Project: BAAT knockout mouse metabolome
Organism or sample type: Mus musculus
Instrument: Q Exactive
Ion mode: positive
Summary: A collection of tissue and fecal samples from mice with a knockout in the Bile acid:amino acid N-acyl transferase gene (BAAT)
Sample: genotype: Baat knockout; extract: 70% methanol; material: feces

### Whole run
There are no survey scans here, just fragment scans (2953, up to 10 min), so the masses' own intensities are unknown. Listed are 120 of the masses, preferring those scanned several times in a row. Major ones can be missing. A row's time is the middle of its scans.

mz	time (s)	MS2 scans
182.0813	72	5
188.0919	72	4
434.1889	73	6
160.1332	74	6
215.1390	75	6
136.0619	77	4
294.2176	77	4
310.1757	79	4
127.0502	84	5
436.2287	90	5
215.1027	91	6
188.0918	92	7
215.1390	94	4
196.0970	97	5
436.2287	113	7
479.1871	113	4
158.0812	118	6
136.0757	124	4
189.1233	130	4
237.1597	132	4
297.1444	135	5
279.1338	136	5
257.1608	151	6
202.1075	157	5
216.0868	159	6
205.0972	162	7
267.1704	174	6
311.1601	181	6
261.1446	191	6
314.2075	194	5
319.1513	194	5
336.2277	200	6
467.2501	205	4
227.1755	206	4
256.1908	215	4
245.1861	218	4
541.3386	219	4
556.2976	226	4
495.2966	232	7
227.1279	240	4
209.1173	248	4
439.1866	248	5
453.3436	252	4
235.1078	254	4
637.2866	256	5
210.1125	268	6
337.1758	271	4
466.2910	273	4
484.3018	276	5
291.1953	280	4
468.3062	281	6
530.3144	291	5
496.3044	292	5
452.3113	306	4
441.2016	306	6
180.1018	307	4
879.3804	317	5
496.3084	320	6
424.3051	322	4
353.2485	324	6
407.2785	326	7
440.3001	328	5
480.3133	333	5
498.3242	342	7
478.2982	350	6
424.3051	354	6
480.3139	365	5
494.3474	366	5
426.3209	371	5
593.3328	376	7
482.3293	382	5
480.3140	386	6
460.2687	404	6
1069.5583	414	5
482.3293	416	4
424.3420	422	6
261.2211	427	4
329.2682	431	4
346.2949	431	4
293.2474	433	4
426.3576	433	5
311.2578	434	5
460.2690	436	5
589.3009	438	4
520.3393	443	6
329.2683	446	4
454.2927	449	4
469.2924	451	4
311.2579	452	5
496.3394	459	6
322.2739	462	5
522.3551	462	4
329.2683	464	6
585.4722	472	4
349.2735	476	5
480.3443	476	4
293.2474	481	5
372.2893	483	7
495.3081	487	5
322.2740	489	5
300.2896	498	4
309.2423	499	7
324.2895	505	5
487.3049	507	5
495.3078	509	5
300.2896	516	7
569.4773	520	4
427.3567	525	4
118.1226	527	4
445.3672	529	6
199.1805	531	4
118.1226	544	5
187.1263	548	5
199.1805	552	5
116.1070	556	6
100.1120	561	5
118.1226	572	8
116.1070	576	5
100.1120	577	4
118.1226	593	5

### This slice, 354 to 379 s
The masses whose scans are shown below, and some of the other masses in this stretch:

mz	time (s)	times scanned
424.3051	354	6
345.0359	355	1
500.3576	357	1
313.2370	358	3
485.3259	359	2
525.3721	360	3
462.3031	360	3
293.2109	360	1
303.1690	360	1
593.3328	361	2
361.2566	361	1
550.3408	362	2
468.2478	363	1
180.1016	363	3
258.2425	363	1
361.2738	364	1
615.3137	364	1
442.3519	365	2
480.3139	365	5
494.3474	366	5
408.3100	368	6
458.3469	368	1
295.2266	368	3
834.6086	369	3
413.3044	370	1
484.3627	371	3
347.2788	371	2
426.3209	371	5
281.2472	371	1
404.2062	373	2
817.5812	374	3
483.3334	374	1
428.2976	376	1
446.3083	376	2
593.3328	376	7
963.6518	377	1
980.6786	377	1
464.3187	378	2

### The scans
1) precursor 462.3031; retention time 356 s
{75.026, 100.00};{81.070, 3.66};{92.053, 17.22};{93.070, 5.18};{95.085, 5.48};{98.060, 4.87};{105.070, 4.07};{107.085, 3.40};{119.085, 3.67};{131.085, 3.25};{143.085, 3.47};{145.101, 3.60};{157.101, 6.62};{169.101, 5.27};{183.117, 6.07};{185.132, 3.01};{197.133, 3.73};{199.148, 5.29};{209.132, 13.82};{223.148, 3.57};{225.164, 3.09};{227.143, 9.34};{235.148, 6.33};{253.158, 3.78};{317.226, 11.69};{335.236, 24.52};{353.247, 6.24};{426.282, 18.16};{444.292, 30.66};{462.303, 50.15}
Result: Ion formula probably C27H44NO3S+. May be an in-source fragment. Confidence 0.51.
Assigned peaks: 75.026 = C3H7S+ | 92.053 = C3H10NS+ | 93.070 = C7H9+ | 95.085 = C7H11+ | 98.060 = C5H8NO+ | 105.070 = C8H9+ | 157.101 = C12H13+ | 169.101 = C13H13+ | 183.117 = C14H15+ | 199.148 = C15H19+ | 209.132 = C16H17+ | 227.143 = C16H19O+ | 235.148 = C18H19+ | 317.226 = C24H29+ | 335.236 = C24H31O+ | 353.247 = C24H33O2+ | 426.282 = C27H40NOS+ (2 H2O lost) | 444.292 = C27H42NO2S+ (H2O lost) | 462.303 = C27H44NO3S+ precursor

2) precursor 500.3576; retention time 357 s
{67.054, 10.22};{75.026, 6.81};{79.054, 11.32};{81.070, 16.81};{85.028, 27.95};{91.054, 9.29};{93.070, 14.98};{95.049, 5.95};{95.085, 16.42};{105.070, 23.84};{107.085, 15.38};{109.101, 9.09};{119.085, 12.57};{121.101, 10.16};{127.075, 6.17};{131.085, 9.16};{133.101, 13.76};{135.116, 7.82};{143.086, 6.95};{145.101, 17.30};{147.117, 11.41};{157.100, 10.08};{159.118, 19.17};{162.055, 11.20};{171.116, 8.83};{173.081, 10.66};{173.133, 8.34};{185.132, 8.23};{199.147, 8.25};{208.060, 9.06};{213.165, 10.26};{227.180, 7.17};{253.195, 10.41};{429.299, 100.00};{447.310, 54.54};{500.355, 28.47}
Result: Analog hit: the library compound | CCC1C(O)C2C(CC(O)C3(C)C(C(C)CC(C)C(=O)O)CCC23)C2(C)CCC(O)CC12 | [M+NH4]+ | delta +31.9898 | +O2. (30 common, 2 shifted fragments) So [M+NH4]+ of C27H46O7. Treat the relationship as a lead only.
Assigned peaks: 67.054 = C5H7+ | 79.054 = C6H7+ | 81.070 = C6H9+ | 91.054 = C7H7+ | 93.070 = C7H9+ | 95.085 = C7H11+ | 105.070 = C8H9+ | 107.085 = C8H11+ | 109.101 = C8H13+ | 119.085 = C9H11+ | 121.101 = C9H13+ | 127.075 = C7H11O2+ | 131.085 = C10H11+ | 133.101 = C10H13+ | 135.116 = C10H15+ | 143.086 = C11H11+ | 145.101 = C11H13+ | 147.117 = C11H15+ | 157.100 = C12H13+ | 159.118 = C12H15+ | 171.116 = C13H15+ | 173.133 = C13H17+ | 185.132 = C14H17+ | 227.180 = C17H23+ | 253.195 = C19H25+ | 429.299 = C27H41O4+ | 447.310 = C27H43O5+ (2 H2O + NH3 lost) | 500.355 = C27H50NO7+ precursor

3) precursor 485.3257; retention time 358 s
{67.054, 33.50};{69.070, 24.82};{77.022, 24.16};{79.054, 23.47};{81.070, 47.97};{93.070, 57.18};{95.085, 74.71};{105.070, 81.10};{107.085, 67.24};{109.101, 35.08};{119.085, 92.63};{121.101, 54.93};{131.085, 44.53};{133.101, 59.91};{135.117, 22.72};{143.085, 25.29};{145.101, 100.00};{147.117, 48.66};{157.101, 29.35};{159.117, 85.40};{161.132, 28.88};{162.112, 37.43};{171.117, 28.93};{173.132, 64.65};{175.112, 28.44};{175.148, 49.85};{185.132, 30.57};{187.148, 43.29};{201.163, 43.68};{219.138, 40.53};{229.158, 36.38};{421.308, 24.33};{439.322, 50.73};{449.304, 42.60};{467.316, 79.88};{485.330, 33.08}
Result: Ion formula C30H45O5+; adduct and structure open. Confidence 1.00.
Assigned peaks: 67.054 = C5H7+ | 69.070 = C5H9+ | 79.054 = C6H7+ | 81.070 = C6H9+ | 93.070 = C7H9+ | 95.085 = C7H11+ | 105.070 = C8H9+ | 107.085 = C8H11+ | 109.101 = C8H13+ | 119.085 = C9H11+ | 121.101 = C9H13+ | 131.085 = C10H11+ | 133.101 = C10H13+ | 135.117 = C10H15+ | 143.085 = C11H11+ | 145.101 = C11H13+ | 147.117 = C11H15+ | 157.101 = C12H13+ | 159.117 = C12H15+ | 161.132 = C12H17+ | 171.117 = C13H15+ | 173.132 = C13H17+ | 175.112 = C12H15O+ | 175.148 = C13H19+ | 185.132 = C14H17+ | 187.148 = C14H19+ | 201.163 = C15H21+ | 219.138 = C14H19O2+ | 229.158 = C16H21O+ | 421.308 = C29H41O2+ (CH2O2 + H2O lost) | 439.322 = C29H43O3+ (CH2O2 lost) | 449.304 = C30H41O3+ (2 H2O lost) | 467.316 = C30H43O4+ (H2O lost) | 485.330 = C30H45O5+ precursor

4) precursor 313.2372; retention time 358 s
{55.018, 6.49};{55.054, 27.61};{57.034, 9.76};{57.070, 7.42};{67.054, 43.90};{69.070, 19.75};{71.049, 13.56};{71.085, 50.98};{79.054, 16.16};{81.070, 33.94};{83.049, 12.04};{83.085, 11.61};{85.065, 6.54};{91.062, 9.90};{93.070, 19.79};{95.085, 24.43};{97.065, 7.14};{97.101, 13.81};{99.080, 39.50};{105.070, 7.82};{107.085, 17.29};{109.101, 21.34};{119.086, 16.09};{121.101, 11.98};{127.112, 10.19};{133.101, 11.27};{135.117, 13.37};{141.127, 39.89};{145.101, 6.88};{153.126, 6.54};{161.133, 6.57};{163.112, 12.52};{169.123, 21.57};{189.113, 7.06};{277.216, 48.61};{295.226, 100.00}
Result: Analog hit: 8-hydroxy-8-(3-octyloxiran-2-yl)octanoic acid | CCCCCCCCC1OC1C(O)CCCCCCC(=O)O | [M+H-H2O]+ | delta +15.9949 | +O. 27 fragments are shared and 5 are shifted. Ion formula C18H33O4+. The formula is firmer than the structure.
Assigned peaks: 55.054 = C4H7+ | 57.070 = C4H9+ | 67.054 = C5H7+ | 69.070 = C5H9+ | 71.049 = C4H7O+ | 71.085 = C5H11+ | 79.054 = C6H7+ | 81.070 = C6H9+ | 83.049 = C5H7O+ | 83.085 = C6H11+ | 85.065 = C5H9O+ | 93.070 = C7H9+ | 95.085 = C7H11+ | 97.065 = C6H9O+ | 97.101 = C7H13+ | 99.080 = C6H11O+ | 105.070 = C8H9+ | 107.085 = C8H11+ | 109.101 = C8H13+ | 119.086 = C9H11+ | 121.101 = C9H13+ | 135.117 = C10H15+ | 141.127 = C9H17O+ | 161.133 = C12H17+ | 163.112 = C11H15O+ | 277.216 = C18H29O2+ (2 H2O lost) | 295.226 = C18H31O3+ (H2O lost)

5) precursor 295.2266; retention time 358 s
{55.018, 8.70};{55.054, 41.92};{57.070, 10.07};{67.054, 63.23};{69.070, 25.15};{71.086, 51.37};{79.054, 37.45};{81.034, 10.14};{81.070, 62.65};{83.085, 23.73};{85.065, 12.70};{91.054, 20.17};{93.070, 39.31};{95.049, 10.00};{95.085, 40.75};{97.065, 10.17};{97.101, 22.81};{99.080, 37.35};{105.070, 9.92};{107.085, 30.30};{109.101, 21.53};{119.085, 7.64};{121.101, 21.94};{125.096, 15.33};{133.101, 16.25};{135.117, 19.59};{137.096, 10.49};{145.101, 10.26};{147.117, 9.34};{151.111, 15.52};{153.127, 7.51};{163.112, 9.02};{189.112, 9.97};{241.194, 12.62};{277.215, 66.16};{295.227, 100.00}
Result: Ion formula C18H31O3+; adduct and structure open. Confidence 1.00.
Assigned peaks: 55.018 = C3H3O+ | 55.054 = C4H7+ | 57.070 = C4H9+ | 67.054 = C5H7+ | 69.070 = C5H9+ | 71.086 = C5H11+ | 79.054 = C6H7+ | 81.034 = C5H5O+ | 81.070 = C6H9+ | 83.085 = C6H11+ | 85.065 = C5H9O+ | 91.054 = C7H7+ | 93.070 = C7H9+ | 95.049 = C6H7O+ | 95.085 = C7H11+ | 97.065 = C6H9O+ | 97.101 = C7H13+ | 99.080 = C6H11O+ | 105.070 = C8H9+ | 107.085 = C8H11+ | 109.101 = C8H13+ | 119.085 = C9H11+ | 121.101 = C9H13+ | 125.096 = C8H13O+ | 133.101 = C10H13+ | 135.117 = C10H15+ | 137.096 = C9H13O+ | 145.101 = C11H13+ | 147.117 = C11H15+ | 151.111 = C10H15O+ | 153.127 = C10H17O+ | 163.112 = C11H15O+ | 241.194 = C18H25+ (3 H2O lost) | 277.215 = C18H29O2+ (H2O lost) | 295.227 = C18H31O3+ precursor

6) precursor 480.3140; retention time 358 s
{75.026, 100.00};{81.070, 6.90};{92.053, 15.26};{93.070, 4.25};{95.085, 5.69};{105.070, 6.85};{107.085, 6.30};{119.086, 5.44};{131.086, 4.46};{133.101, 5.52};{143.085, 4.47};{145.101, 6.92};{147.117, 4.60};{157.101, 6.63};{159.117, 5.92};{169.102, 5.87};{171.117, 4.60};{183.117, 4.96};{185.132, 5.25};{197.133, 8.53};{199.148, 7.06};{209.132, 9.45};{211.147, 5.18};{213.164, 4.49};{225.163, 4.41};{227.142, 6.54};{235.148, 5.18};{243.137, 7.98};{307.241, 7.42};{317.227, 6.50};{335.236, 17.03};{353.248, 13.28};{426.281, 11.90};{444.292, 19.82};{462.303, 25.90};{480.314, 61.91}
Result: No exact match. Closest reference: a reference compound, CSCCNC1CCC2(C)C(C1)CC(O)C1C2CC(O)C2(C)C(C(C)CCC(=O)O)CCC12 ([M+H]+ 482.3299), shifted by -2.0157 (-H2). (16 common, 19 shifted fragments) That gives C27H45NO4S ([M+H]+). Most simply two fewer hydrogens (one more ring or double bond), position undetermined. The formula is firmer than the structure.
Assigned peaks: 75.026 = C3H7S+ | 81.070 = C6H9+ | 92.053 = C3H10NS+ | 93.070 = C7H9+ | 95.085 = C7H11+ | 105.070 = C8H9+ | 107.085 = C8H11+ | 119.086 = C9H11+ | 131.086 = C10H11+ | 133.101 = C10H13+ | 143.085 = C11H11+ | 145.101 = C11H13+ | 147.117 = C11H15+ | 157.101 = C12H13+ | 159.117 = C12H15+ | 169.102 = C13H13+ | 171.117 = C13H15+ | 183.117 = C14H15+ | 185.132 = C14H17+ | 197.133 = C15H17+ | 199.148 = C15H19+ | 209.132 = C16H17+ | 211.147 = C16H19+ | 213.164 = C16H21+ | 225.163 = C17H21+ | 227.142 = C16H19O+ | 243.137 = C16H19O2+ | 317.227 = C24H29+ | 335.236 = C24H31O+ | 353.248 = C24H33O2+ | 444.292 = C27H42NO2S+ (2 H2O lost) | 462.303 = C27H44NO3S+ (H2O lost) | 480.314 = C27H46NO4S+ precursor

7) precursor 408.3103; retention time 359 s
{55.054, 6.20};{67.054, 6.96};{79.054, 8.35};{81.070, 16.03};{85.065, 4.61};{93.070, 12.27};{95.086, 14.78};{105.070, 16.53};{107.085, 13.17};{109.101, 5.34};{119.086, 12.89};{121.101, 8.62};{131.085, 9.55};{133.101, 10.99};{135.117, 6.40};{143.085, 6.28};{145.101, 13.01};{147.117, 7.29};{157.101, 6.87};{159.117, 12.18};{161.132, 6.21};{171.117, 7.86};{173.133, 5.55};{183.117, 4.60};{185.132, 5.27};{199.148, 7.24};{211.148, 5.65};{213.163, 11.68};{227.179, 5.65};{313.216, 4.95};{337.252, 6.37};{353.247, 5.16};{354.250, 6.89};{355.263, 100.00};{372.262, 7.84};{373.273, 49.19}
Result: Ion formula C24H42NO4+; adduct and structure open. Confidence 1.00.
Assigned peaks: 55.054 = C4H7+ | 67.054 = C5H7+ | 79.054 = C6H7+ | 81.070 = C6H9+ | 85.065 = C5H9O+ | 93.070 = C7H9+ | 95.086 = C7H11+ | 105.070 = C8H9+ | 107.085 = C8H11+ | 109.101 = C8H13+ | 119.086 = C9H11+ | 121.101 = C9H13+ | 131.085 = C10H11+ | 133.101 = C10H13+ | 135.117 = C10H15+ | 143.085 = C11H11+ | 145.101 = C11H13+ | 147.117 = C11H15+ | 157.101 = C12H13+ | 159.117 = C12H15+ | 161.132 = C12H17+ | 171.117 = C13H15+ | 173.133 = C13H17+ | 183.117 = C14H15+ | 185.132 = C14H17+ | 199.148 = C15H19+ | 211.148 = C16H19+ | 213.163 = C16H21+ | 313.216 = C21H29O2+ | 337.252 = C24H33O+ | 355.263 = C24H35O2+ (2 H2O + NH3 lost) | 373.273 = C24H37O3+ (H2O + NH3 lost)
Ranked candidates for C24H38O4 [M+NH4]+: Apocholic acid, CC(CCC(=O)O)C1CCC2=C3CCC4CC(O)CCC4(C)C3CC(O)C21C: 37% | 7alpha-hydroxy-3-oxo-5beta-cholan-24-oate, CC(CCC(=O)O)C1CCC2C3C(O)CC4CC(=O)CCC4(C)C3CCC12C: 7% | none of these: 56%

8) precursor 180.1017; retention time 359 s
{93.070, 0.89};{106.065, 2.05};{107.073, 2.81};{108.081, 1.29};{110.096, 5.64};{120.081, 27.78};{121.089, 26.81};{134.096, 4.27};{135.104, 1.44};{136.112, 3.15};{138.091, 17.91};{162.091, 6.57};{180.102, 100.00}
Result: Ion formula C10H14NO2+; adduct and structure open. Confidence 1.00.
Assigned peaks: 106.065 = C7H8N+ (C3H6O2 lost) | 107.073 = C7H9N+• | 108.081 = C7H10N+ (C3H4O2 lost) | 110.096 = C7H12N+ (C3H2O2 lost) | 120.081 = C8H10N+ (C2H4O2 lost) | 121.089 = C8H11N+• | 134.096 = C9H12N+ (CH2O2 lost) | 136.112 = C9H14N+ (CO2 lost) | 138.091 = C8H12NO+ (C2H2O lost) | 162.091 = C10H12NO+ (H2O lost) | 180.102 = C10H14NO2+ precursor

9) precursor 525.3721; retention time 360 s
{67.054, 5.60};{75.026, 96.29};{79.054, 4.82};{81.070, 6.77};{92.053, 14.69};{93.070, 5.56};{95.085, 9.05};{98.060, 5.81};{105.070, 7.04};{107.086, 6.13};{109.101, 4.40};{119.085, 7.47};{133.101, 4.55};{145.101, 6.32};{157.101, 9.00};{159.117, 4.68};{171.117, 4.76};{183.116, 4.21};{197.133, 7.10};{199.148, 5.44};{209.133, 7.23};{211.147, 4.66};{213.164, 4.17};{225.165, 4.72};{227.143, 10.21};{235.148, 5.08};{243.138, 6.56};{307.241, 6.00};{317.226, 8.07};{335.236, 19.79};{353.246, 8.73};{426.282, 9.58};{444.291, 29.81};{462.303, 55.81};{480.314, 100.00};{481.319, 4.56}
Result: Precursor ion composition C29H53N2O4S+; no structure assigned.
Assigned peaks: 67.054 = C5H7+ | 75.026 = C3H7S+ | 79.054 = C6H7+ | 81.070 = C6H9+ | 92.053 = C3H10NS+ | 93.070 = C7H9+ | 95.085 = C7H11+ | 98.060 = C5H8NO+ | 105.070 = C8H9+ | 107.086 = C8H11+ | 109.101 = C8H13+ | 119.085 = C9H11+ | 133.101 = C10H13+ | 145.101 = C11H13+ | 157.101 = C12H13+ | 159.117 = C12H15+ | 171.117 = C13H15+ | 183.116 = C14H15+ | 197.133 = C15H17+ | 199.148 = C15H19+ | 211.147 = C16H19+ | 213.164 = C16H21+ | 225.165 = C17H21+ | 227.143 = C16H19O+ | 243.138 = C16H19O2+ | 307.241 = C15H35N2O2S+ | 317.226 = C16H33N2O2S+ | 335.236 = C16H35N2O3S+ | 353.246 = C16H37N2O4S+ | 426.282 = C27H40NOS+ | 462.303 = C27H44NO3S+ | 480.314 = C27H46NO4S+ (C2H7N lost)

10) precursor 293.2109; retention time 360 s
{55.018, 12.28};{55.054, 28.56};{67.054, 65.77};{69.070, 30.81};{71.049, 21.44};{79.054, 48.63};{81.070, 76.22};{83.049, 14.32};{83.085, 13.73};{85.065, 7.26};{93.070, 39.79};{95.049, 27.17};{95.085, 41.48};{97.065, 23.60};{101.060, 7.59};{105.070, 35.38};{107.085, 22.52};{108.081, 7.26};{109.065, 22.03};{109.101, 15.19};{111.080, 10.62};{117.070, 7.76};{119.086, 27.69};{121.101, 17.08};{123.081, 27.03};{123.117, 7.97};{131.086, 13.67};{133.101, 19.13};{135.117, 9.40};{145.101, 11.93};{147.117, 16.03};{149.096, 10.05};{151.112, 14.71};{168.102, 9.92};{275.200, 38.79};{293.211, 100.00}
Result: Ion formula C18H29O3+; adduct and structure open. Confidence 1.00.
Assigned peaks: 55.018 = C3H3O+ | 55.054 = C4H7+ | 67.054 = C5H7+ | 69.070 = C5H9+ | 71.049 = C4H7O+ | 79.054 = C6H7+ | 81.070 = C6H9+ | 83.049 = C5H7O+ | 83.085 = C6H11+ | 85.065 = C5H9O+ | 93.070 = C7H9+ | 95.049 = C6H7O+ | 95.085 = C7H11+ | 97.065 = C6H9O+ | 101.060 = C5H9O2+ | 105.070 = C8H9+ | 107.085 = C8H11+ | 109.065 = C7H9O+ | 109.101 = C8H13+ | 111.080 = C7H11O+ | 117.070 = C9H9+ | 119.086 = C9H11+ | 121.101 = C9H13+ | 123.081 = C8H11O+ | 123.117 = C9H15+ | 131.086 = C10H11+ | 133.101 = C10H13+ | 135.117 = C10H15+ | 145.101 = C11H13+ | 147.117 = C11H15+ | 149.096 = C10H13O+ | 151.112 = C10H15O+ | 275.200 = C18H27O2+ (H2O lost) | 293.211 = C18H29O3+ precursor

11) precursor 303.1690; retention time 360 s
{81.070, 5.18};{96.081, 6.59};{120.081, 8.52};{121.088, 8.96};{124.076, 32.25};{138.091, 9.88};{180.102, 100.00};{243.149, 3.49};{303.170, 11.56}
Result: Ion formula C17H23N2O3+; adduct and structure open. Confidence 0.99.
Assigned peaks: 81.070 = C6H9+ | 96.081 = C6H10N+ | 120.081 = C8H10N+ | 124.076 = C7H10NO+ | 138.091 = C8H12NO+ | 180.102 = C10H14NO2+ | 303.170 = C17H23N2O3+ precursor

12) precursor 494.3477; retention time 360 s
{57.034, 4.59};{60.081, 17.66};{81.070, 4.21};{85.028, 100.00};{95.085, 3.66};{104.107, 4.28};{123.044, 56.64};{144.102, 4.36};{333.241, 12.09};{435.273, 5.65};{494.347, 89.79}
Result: Level 3: CAR 21:4;O2 | C28H47NO6 | [M+H]+. Only the carbons, unsaturation and extra oxygens of the chain are known.
Assigned peaks: 57.034 = C3H5O+ | 60.081 = C3H10N+ | 81.070 = C6H9+ | 85.028 = C4H5O2+ | 104.107 = C5H14NO+ | 123.044 = C7H7O2+ | 144.102 = C7H14NO2+ | 333.241 = C21H33O3+ | 435.273 = C25H39O6+ (C3H9N lost) | 494.347 = C28H48NO6+ precursor

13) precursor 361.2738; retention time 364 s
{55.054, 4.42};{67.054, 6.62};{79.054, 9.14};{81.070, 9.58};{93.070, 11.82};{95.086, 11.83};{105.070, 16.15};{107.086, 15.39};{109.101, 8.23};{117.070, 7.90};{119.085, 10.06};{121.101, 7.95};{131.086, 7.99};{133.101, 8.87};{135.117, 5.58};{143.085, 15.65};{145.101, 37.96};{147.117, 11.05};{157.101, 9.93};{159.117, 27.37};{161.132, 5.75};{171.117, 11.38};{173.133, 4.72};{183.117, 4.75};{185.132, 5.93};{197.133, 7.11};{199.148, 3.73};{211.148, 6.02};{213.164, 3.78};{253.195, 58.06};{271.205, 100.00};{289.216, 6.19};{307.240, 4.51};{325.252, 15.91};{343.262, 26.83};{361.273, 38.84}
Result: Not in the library, but it fragments like diosgenin (CC1CCC2(OC1)OC1CC3C4CC=C5CC(O)CCC5(C)C4CCC3(C)C1C2C) offset by -54.0470 = -C4H6. (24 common, 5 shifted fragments) Likely C23H36O3, observed as [M+H]+. The formula is firmer than the structure.
Assigned peaks: 55.054 = C4H7+ | 67.054 = C5H7+ | 79.054 = C6H7+ | 81.070 = C6H9+ | 93.070 = C7H9+ | 95.086 = C7H11+ | 105.070 = C8H9+ | 107.086 = C8H11+ | 109.101 = C8H13+ | 117.070 = C9H9+ | 119.085 = C9H11+ | 121.101 = C9H13+ | 131.086 = C10H11+ | 133.101 = C10H13+ | 135.117 = C10H15+ | 143.085 = C11H11+ | 145.101 = C11H13+ | 147.117 = C11H15+ | 157.101 = C12H13+ | 159.117 = C12H15+ | 171.117 = C13H15+ | 173.133 = C13H17+ | 183.117 = C14H15+ | 185.132 = C14H17+ | 197.133 = C15H17+ | 199.148 = C15H19+ | 213.164 = C16H21+ | 271.205 = C19H27O+ (C4H10O2 lost) | 361.273 = C23H37O3+ precursor

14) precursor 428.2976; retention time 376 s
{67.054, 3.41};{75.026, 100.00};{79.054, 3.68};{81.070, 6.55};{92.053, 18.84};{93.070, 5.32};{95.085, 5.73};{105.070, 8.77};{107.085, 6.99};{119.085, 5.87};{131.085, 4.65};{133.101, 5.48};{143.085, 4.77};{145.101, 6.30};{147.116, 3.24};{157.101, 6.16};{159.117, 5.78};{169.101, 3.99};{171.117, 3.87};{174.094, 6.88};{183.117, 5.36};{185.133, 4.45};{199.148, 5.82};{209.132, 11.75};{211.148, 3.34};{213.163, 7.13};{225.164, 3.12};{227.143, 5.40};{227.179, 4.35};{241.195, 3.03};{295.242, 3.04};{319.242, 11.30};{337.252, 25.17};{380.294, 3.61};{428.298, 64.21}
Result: Ion formula probably C27H42NOS+. Confidence 0.51.
Assigned peaks: 75.026 = C3H7S+ | 81.070 = C6H9+ | 92.053 = C3H10NS+ | 93.070 = C7H9+ | 95.085 = C7H11+ | 105.070 = C8H9+ | 107.085 = C8H11+ | 119.085 = C9H11+ | 131.085 = C10H11+ | 133.101 = C10H13+ | 143.085 = C11H11+ | 145.101 = C11H13+ | 157.101 = C12H13+ | 159.117 = C12H15+ | 174.094 = C8H16NOS+ | 183.117 = C14H15+ | 185.133 = C14H17+ | 199.148 = C15H19+ | 209.132 = C16H17+ | 213.163 = C16H21+ | 227.143 = C16H19O+ | 227.179 = C17H23+ | 319.242 = C24H31+ | 337.252 = C24H33O+ (C3H9NS lost) | 428.298 = C27H42NOS+ precursor

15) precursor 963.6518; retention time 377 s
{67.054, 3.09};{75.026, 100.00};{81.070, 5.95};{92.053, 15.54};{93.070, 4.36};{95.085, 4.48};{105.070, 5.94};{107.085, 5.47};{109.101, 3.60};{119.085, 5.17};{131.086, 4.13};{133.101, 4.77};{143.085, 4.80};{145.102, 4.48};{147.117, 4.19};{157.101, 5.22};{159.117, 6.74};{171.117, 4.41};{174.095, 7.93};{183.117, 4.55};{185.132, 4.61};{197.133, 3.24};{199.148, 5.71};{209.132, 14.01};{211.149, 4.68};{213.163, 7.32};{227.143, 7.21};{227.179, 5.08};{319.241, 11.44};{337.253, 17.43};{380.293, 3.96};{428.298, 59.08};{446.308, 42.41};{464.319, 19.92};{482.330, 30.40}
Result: Ion formula C54H95N2O8S2+; adduct and structure open. Confidence 0.92. Class: Steroids and steroid derivatives.
Assigned peaks: 75.026 = C3H7S+ | 81.070 = C6H9+ | 92.053 = C3H10NS+ | 93.070 = C7H9+ | 95.085 = C7H11+ | 105.070 = C8H9+ | 107.085 = C8H11+ | 119.085 = C9H11+ | 131.086 = C10H11+ | 133.101 = C10H13+ | 143.085 = C11H11+ | 145.102 = C11H13+ | 147.117 = C11H15+ | 157.101 = C12H13+ | 159.117 = C12H15+ | 171.117 = C13H15+ | 174.095 = C8H16NOS+ | 183.117 = C14H15+ | 185.132 = C14H17+ | 199.148 = C15H19+ | 211.149 = C16H19+ | 213.163 = C16H21+ | 227.143 = C16H19O+ | 227.179 = C17H23+ | 428.298 = C27H42NOS+ | 446.308 = C27H44NO2S+ | 464.319 = C27H46NO3S+ | 482.330 = C27H48NO4S+

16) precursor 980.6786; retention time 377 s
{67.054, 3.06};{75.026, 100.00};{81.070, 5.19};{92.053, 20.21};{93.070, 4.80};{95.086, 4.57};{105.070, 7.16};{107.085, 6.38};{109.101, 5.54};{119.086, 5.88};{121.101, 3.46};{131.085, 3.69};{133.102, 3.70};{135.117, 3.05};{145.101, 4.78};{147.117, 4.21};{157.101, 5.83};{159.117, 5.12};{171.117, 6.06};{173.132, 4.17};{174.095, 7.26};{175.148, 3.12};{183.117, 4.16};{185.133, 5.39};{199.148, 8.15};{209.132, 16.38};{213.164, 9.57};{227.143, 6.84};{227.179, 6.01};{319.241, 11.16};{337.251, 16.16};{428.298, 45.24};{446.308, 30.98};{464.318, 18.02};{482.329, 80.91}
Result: Likely formula C27H47NO4S ([2M+NH4]+, ion C54H98N3O8S2+). Confidence 0.92. Class: Steroids and steroid derivatives. Another ion of the same compound would help confirm this.
Assigned peaks: 75.026 = C3H7S+ | 81.070 = C6H9+ | 92.053 = C3H10NS+ | 93.070 = C7H9+ | 95.086 = C7H11+ | 105.070 = C8H9+ | 107.085 = C8H11+ | 109.101 = C8H13+ | 119.086 = C9H11+ | 145.101 = C11H13+ | 147.117 = C11H15+ | 157.101 = C12H13+ | 159.117 = C12H15+ | 171.117 = C13H15+ | 173.132 = C13H17+ | 174.095 = C8H16NOS+ | 183.117 = C14H15+ | 185.133 = C14H17+ | 199.148 = C15H19+ | 213.164 = C16H21+ | 227.143 = C16H19O+ | 227.179 = C17H23+ | 428.298 = C27H42NOS+ | 446.308 = C27H44NO2S+ | 464.318 = C27H46NO3S+ | 482.329 = C27H48NO4S+

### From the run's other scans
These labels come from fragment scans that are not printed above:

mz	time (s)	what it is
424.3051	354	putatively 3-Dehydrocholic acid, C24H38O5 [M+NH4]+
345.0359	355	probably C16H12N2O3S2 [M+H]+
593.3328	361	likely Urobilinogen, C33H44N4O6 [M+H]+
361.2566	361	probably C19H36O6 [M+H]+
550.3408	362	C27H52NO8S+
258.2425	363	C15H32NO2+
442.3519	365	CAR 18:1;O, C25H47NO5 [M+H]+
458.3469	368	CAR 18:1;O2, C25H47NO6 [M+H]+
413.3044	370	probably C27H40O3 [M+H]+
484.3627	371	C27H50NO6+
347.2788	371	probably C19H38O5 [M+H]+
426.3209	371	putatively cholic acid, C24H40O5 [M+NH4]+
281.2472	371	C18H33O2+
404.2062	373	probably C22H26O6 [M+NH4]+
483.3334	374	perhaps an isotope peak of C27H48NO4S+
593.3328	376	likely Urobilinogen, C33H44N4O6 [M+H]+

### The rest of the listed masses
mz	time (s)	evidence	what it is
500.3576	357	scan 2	probably C27H46O7 [M+NH4]+
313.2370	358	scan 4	C18H33O4+
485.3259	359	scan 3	C30H45O5+
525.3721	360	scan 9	C29H53N2O4S+
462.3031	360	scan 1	tentatively C27H44NO3S+
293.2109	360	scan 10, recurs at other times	C18H29O3+ (perhaps background, or a peak's tail)
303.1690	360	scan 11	C17H23N2O3+
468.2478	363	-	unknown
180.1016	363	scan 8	C10H14NO2+
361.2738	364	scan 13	probably C23H36O3 [M+H]+
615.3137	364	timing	probably [M+Na]+ of the molecule that gives 593.3328 (likely Urobilinogen)
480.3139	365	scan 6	probably C27H45NO4S [M+H]+
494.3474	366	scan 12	CAR 21:4;O2, C28H47NO6 [M+H]+
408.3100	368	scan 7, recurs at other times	C24H42NO4+ (perhaps background, or a peak's tail)
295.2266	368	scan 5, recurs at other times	C18H31O3+ (perhaps background, or a peak's tail)
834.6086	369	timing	probably [2M+NH4]+ of the molecule that gives 426.3209 (putatively cholic acid)
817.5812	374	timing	probably [2M+H]+ of the molecule that gives 426.3209 (putatively cholic acid)
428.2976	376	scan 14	tentatively C27H42NOS+
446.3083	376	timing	probably [M+H-2H2O]+ of the molecule that gives 980.6786 (C27H47NO4S)
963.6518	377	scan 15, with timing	probably [2M+H]+ of the molecule that gives 980.6786 (C27H47NO4S)
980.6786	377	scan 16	probably C27H47NO4S [2M+NH4]+
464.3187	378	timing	probably [M+H-H2O]+ of the molecule that gives 980.6786 (C27H47NO4S)

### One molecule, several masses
- At 361 s, 2 masses probably come from one molecule, likely Urobilinogen (C33H44N4O6): 593.3328 [M+H]+ and 615.3137 [M+Na]+.
- At 371 s, 3 masses probably come from one molecule, putatively cholic acid (C24H40O5): 426.3209 [M+NH4]+, 817.5812 [2M+H]+ and 834.6086 [2M+NH4]+.
- At 377 s, 4 masses probably come from one molecule, C27H47NO4S: 980.6786 [2M+NH4]+, 464.3187 [M+H-H2O]+, 446.3083 [M+H-2H2O]+ and 963.6518 [2M+H]+.